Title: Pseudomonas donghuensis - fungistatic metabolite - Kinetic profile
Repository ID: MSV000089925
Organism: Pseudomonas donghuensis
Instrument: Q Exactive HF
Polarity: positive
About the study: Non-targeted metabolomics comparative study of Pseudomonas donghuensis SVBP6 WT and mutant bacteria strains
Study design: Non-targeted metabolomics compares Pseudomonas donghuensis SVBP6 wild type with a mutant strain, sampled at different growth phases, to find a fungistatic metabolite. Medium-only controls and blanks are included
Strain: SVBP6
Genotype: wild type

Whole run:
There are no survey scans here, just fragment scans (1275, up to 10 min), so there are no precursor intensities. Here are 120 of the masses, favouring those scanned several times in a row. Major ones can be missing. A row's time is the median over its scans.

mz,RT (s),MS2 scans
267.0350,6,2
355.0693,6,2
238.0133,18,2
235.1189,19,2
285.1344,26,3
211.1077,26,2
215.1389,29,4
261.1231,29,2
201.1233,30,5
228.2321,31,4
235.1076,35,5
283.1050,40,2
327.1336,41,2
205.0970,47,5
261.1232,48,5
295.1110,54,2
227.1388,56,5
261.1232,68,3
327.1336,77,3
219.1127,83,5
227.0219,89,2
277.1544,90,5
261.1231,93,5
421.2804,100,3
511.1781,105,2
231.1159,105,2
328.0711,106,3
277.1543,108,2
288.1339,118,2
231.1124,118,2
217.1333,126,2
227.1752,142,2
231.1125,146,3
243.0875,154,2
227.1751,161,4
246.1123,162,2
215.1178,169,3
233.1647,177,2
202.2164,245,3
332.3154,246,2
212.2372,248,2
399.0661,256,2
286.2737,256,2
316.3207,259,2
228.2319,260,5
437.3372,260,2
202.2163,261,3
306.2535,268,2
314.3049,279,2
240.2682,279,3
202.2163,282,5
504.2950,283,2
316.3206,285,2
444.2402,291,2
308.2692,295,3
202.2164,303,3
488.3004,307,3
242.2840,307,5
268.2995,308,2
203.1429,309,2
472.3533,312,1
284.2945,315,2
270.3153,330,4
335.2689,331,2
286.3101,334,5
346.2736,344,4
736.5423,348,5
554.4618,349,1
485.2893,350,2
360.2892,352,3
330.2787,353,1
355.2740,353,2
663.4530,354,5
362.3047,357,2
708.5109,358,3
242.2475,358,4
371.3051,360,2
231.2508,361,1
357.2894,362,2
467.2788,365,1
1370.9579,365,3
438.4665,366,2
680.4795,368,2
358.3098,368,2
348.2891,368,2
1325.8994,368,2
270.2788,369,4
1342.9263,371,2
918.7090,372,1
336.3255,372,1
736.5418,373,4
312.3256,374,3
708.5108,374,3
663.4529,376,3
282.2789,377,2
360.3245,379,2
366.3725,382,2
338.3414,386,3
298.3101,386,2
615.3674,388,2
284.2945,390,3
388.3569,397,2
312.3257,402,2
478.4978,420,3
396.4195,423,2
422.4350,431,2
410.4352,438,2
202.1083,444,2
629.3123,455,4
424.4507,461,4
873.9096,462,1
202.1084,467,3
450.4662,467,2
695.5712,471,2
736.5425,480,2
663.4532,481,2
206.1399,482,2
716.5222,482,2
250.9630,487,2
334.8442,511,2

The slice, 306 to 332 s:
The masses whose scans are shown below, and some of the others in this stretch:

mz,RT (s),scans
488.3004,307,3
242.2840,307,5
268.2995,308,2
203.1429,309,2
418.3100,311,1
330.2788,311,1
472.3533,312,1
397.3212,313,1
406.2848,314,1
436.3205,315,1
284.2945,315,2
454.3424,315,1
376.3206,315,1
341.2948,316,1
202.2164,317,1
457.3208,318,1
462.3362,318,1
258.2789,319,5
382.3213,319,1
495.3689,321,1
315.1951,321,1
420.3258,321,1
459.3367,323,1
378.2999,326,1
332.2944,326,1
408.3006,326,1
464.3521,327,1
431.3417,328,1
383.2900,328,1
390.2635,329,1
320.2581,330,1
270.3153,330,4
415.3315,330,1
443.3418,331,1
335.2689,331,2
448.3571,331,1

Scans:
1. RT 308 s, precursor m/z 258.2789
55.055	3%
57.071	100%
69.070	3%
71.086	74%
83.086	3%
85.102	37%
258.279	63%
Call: The ion is C16H36NO+. (p = 1.00).
Annotated peaks:
- 57.071: C4H9+
- 71.086: C5H11+
- 85.102: C6H13+
- 258.279: C16H36NO+ precursor

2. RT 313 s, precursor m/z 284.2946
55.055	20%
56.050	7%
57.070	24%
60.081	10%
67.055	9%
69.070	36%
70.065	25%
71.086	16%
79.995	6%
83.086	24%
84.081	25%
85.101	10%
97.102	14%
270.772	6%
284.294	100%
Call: C18H38NO+; most likely C18H37NO as [M+H]+. No structure assigned. (p = 0.89).
Annotated peaks:
- 55.055: C4H7+
- 56.050: C3H6N+
- 57.070: C4H9+
- 60.081: C3H10N+
- 67.055: C5H7+
- 69.070: C5H9+
- 70.065: C4H8N+
- 71.086: C5H11+
- 83.086: C6H11+
- 84.081: C5H10N+
- 85.101: C6H13+
- 97.102: C7H13+
- 284.294: C18H38NO+ precursor
Possible structures for C18H37NO [M+H]+ (probability):
- N-octadecylidenehydroxylamine, CCCCCCCCCCCCCCCCCC=NO: 18%
- none of these: 82%

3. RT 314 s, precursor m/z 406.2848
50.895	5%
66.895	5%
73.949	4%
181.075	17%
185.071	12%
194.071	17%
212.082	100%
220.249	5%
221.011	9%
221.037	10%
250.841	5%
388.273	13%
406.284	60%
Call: Tentative composition C26H36N3O+. (p = 0.76).
Annotated peaks:
- 181.075: C12H9N2+
- 185.071: C11H9N2O+
- 194.071: C12H8N3+
- 212.082: C12H10N3O+
- 406.284: C26H36N3O+ precursor

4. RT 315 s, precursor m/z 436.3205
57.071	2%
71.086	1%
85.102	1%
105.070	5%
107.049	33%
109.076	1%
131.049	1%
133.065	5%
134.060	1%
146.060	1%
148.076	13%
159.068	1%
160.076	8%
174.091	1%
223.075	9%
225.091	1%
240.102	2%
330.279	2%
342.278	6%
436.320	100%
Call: Tentative composition C29H42NO2+. (p = 0.67).
Annotated peaks:
- 57.071: C4H9+
- 105.070: C8H9+
- 107.049: C7H7O+
- 133.065: C9H9O+
- 148.076: C9H10NO+
- 160.076: C10H10NO+
- 223.075: C15H11O2+
- 240.102: C15H14NO2+
- 330.279: C22H36NO+
- 342.278: C23H36NO+
- 436.320: C29H42NO2+ precursor

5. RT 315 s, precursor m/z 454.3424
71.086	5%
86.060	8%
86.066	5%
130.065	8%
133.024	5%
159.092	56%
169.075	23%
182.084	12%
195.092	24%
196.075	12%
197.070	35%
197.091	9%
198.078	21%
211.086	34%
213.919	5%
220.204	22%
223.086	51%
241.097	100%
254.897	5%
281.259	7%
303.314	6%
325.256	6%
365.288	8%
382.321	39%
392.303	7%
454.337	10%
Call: Tentative composition C28H44N3O2+. (p = 0.58).
Annotated peaks:
- 71.086: C5H11+
- 86.060: C4H8NO+
- 130.065: C9H8N+
- 159.092: C10H11N2+
- 169.075: C11H9N2+
- 182.084: C12H10N2+•
- 195.092: C13H11N2+
- 196.075: C13H10NO+
- 197.070: C12H9N2O+
- 198.078: C12H10N2O+•
- 211.086: C13H11N2O+
- 223.086: C14H11N2O+
- 241.097: C14H13N2O2+
- 281.259: C17H33N2O+
- 382.321: C25H40N3+

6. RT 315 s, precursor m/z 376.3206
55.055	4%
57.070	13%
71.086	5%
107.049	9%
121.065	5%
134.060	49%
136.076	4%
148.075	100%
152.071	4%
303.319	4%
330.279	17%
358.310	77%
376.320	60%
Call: C24H42NO2+; most likely C24H41NO2 as [M+H]+. No structure assigned. (p = 0.79).
Annotated peaks:
- 55.055: C4H7+
- 57.070: C4H9+
- 71.086: C5H11+
- 107.049: C7H7O+
- 121.065: C8H9O+
- 134.060: C8H8NO+
- 148.075: C9H10NO+
- 330.279: C22H36NO+
- 358.310: C24H40NO+
- 376.320: C24H42NO2+ precursor

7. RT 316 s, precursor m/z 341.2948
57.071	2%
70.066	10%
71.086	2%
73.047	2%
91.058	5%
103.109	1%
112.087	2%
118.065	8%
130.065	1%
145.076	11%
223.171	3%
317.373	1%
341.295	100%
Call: The ion is C23H37N2+. (p = 0.97).
Annotated peaks:
- 57.071: C4H9+
- 70.066: C4H8N+
- 71.086: C5H11+
- 118.065: C8H8N+
- 130.065: C9H8N+
- 145.076: C9H9N2+
- 341.295: C23H37N2+ precursor

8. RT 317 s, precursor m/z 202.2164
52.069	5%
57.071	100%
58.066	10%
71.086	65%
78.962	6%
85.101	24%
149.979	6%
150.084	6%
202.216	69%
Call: The ion is C12H28NO+. (p = 1.00).
Annotated peaks:
- 57.071: C4H9+
- 58.066: C3H8N+
- 71.086: C5H11+
- 85.101: C6H13+
- 202.216: C12H28NO+ precursor

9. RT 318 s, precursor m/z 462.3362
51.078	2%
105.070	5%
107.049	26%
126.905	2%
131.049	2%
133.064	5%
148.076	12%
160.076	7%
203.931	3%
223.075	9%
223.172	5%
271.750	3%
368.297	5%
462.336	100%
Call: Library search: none. Candidate ion formulas, none certain: C31H44NO2+ 0.59. If C31H44NO2+: fragment formulas: 223.075 C15H11O2+, 160.076 C10H10NO+, 148.076 C9H10NO+, 133.064 C9H9O+, 131.049 C9H7O+, 107.049 C7H7O+, 105.070 C8H9+.

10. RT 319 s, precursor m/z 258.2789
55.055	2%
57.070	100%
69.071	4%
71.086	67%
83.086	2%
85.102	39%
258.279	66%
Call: The ion is C16H36NO+. (p = 1.00).
Annotated peaks:
- 57.070: C4H9+
- 71.086: C5H11+
- 85.102: C6H13+
- 258.279: C16H36NO+ precursor

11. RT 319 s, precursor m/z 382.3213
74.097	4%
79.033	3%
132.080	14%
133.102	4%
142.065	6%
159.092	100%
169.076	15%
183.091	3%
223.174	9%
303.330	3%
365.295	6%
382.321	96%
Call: Tentative composition C25H40N3+. Another ion of the same compound would help confirm this. (p = 0.90).
Annotated peaks:
- 74.097: C4H12N+
- 132.080: C9H10N+
- 142.065: C10H8N+
- 159.092: C10H11N2+
- 169.076: C11H9N2+
- 365.295: C25H37N2+
- 382.321: C25H40N3+ precursor

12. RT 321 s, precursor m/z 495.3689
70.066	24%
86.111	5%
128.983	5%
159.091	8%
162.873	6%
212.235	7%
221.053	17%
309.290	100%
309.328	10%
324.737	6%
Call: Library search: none. Formula: undetermined. Low-mass fragments fit 159.091 C10H11N2+, 70.066 C4H8N+.

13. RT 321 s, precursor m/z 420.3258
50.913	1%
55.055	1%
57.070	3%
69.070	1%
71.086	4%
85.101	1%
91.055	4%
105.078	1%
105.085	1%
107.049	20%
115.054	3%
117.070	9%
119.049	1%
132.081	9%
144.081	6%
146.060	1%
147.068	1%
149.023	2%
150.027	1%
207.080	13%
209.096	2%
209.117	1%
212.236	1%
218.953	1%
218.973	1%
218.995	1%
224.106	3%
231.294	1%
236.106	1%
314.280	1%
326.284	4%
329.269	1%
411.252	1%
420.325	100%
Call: Tentative composition C29H42NO+. (p = 0.60).
Annotated peaks:
- 57.070: C4H9+
- 69.070: C5H9+
- 71.086: C5H11+
- 85.101: C6H13+
- 91.055: C7H7+
- 107.049: C7H7O+
- 115.054: C9H7+
- 117.070: C9H9+
- 132.081: C9H10N+
- 144.081: C10H10N+
- 146.060: C9H8NO+
- 207.080: C15H11O+
- 209.096: C15H13O+
- 224.106: C15H14NO+
- 326.284: C23H36N+
- 420.325: C29H42NO+ precursor

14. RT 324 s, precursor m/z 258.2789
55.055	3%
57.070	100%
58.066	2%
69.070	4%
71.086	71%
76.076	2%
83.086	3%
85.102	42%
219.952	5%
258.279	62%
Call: The ion is C16H36NO+. (p = 1.00).
Annotated peaks:
- 57.070: C4H9+
- 69.070: C5H9+
- 71.086: C5H11+
- 85.102: C6H13+
- 258.279: C16H36NO+ precursor

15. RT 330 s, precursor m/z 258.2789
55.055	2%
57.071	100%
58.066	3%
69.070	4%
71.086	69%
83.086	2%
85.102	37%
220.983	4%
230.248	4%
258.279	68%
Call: The ion is C16H36NO+. (p = 1.00).
Annotated peaks:
- 57.071: C4H9+
- 71.086: C5H11+
- 85.102: C6H13+
- 230.248: C14H32NO+
- 258.279: C16H36NO+ precursor

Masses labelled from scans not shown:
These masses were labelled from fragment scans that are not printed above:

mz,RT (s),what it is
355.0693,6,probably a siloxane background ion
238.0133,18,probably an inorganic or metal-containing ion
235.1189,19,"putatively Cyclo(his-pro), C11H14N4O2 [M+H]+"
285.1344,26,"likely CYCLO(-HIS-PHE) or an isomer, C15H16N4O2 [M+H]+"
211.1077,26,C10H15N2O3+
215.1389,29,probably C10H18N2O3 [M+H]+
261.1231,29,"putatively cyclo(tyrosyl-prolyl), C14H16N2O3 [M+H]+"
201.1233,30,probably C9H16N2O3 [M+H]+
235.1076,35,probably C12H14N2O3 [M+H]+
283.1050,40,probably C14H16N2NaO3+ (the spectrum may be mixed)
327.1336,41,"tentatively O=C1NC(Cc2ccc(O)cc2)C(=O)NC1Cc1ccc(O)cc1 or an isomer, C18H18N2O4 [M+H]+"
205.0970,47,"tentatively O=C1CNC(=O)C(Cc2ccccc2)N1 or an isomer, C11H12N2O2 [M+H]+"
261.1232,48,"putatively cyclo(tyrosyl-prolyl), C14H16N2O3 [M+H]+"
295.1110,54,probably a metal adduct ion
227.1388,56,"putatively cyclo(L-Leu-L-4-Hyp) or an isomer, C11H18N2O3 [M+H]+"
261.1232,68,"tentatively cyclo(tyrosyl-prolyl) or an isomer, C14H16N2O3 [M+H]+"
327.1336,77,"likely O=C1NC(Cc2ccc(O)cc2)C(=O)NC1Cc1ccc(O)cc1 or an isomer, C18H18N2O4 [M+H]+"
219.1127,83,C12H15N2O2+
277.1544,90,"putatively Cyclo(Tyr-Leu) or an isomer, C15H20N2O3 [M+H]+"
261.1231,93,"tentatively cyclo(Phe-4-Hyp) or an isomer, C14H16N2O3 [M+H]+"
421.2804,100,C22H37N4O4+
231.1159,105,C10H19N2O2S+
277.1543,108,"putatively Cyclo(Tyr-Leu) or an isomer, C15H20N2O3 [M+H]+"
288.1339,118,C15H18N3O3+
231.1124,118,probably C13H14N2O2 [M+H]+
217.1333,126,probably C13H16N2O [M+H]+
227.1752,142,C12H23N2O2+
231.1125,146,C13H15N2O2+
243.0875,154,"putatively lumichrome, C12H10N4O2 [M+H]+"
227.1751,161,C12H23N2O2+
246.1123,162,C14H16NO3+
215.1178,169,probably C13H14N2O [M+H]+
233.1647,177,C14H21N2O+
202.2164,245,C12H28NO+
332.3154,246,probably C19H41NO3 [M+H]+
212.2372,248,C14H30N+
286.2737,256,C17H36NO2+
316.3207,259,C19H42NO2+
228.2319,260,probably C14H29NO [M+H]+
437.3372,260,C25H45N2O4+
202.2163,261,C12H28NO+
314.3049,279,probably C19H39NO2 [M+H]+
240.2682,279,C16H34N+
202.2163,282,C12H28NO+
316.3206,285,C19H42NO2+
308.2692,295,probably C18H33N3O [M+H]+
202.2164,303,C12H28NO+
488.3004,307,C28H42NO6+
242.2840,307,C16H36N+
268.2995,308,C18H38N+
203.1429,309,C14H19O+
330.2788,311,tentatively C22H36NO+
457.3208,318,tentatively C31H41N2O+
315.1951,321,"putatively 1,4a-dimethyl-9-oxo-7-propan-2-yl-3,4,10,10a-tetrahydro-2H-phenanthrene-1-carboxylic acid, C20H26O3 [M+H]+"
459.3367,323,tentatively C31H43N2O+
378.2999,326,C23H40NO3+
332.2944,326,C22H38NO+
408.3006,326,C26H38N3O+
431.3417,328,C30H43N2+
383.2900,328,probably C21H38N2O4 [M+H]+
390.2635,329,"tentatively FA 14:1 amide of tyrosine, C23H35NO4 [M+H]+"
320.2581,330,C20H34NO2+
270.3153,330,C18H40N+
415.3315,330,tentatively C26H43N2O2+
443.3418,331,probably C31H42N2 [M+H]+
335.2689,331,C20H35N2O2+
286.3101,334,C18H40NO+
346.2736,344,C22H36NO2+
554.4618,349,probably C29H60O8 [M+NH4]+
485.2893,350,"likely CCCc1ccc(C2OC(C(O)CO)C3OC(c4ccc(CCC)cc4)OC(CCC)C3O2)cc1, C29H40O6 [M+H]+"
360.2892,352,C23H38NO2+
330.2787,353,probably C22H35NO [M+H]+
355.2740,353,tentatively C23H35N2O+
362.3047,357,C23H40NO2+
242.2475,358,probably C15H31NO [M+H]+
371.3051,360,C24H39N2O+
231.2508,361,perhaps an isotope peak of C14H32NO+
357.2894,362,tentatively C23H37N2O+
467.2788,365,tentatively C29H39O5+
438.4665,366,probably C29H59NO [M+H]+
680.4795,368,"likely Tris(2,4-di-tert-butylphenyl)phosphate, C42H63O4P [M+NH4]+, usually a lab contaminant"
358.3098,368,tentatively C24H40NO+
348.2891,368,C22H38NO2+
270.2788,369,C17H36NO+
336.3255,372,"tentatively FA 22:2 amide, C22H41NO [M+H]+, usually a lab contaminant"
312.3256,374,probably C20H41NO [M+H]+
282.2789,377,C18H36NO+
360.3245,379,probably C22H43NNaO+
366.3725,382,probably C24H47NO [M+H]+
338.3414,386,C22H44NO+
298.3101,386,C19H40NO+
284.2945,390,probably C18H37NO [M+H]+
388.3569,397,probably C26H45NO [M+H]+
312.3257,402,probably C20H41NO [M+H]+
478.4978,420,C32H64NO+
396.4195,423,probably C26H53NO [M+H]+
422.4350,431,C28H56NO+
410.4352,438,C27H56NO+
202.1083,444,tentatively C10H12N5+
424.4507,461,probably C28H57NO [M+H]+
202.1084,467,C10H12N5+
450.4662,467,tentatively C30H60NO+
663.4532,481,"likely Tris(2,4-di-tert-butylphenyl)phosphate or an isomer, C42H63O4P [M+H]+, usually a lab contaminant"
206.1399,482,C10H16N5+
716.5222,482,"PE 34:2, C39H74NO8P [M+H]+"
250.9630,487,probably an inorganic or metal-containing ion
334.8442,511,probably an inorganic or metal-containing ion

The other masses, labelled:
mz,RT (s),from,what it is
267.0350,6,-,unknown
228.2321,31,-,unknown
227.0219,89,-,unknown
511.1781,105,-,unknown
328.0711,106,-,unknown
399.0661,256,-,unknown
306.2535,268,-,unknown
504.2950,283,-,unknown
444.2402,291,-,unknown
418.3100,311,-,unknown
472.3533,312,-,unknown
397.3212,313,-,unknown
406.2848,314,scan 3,tentatively C26H36N3O+
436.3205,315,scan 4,tentatively C29H42NO2+
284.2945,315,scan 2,probably C18H37NO [M+H]+
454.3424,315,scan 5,tentatively C28H44N3O2+
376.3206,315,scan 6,probably C24H41NO2 [M+H]+
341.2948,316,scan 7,C23H37N2+
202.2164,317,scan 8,C12H28NO+
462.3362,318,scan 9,unknown
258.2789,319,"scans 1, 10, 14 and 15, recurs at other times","C16H36NO+ (perhaps background, or a peak's tail)"
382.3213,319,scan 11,tentatively C25H40N3+
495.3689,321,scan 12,unknown
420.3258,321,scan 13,tentatively C29H42NO+
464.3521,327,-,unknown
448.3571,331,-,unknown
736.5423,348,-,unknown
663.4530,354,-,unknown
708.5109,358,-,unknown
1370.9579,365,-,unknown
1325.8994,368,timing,"probably [2M+H]+ of the molecule that gives 680.4795 (likely Tris(2,4-di-tert-butylphenyl)phosphate), usually a lab contaminant"
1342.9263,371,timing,"probably [2M+NH4]+ of the molecule that gives 680.4795 (likely Tris(2,4-di-tert-butylphenyl)phosphate), usually a lab contaminant"
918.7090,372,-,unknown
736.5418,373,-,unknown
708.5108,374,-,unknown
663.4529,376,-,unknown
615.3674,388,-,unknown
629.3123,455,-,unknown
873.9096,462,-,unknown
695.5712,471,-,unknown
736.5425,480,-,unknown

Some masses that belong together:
- At 368 s, 3 masses probably come from one molecule, likely Tris(2,4-di-tert-butylphenyl)phosphate (C42H63O4P), usually a lab contaminant: 680.4795 [M+NH4]+, 1325.8994 [2M+H]+ and 1342.9263 [2M+NH4]+.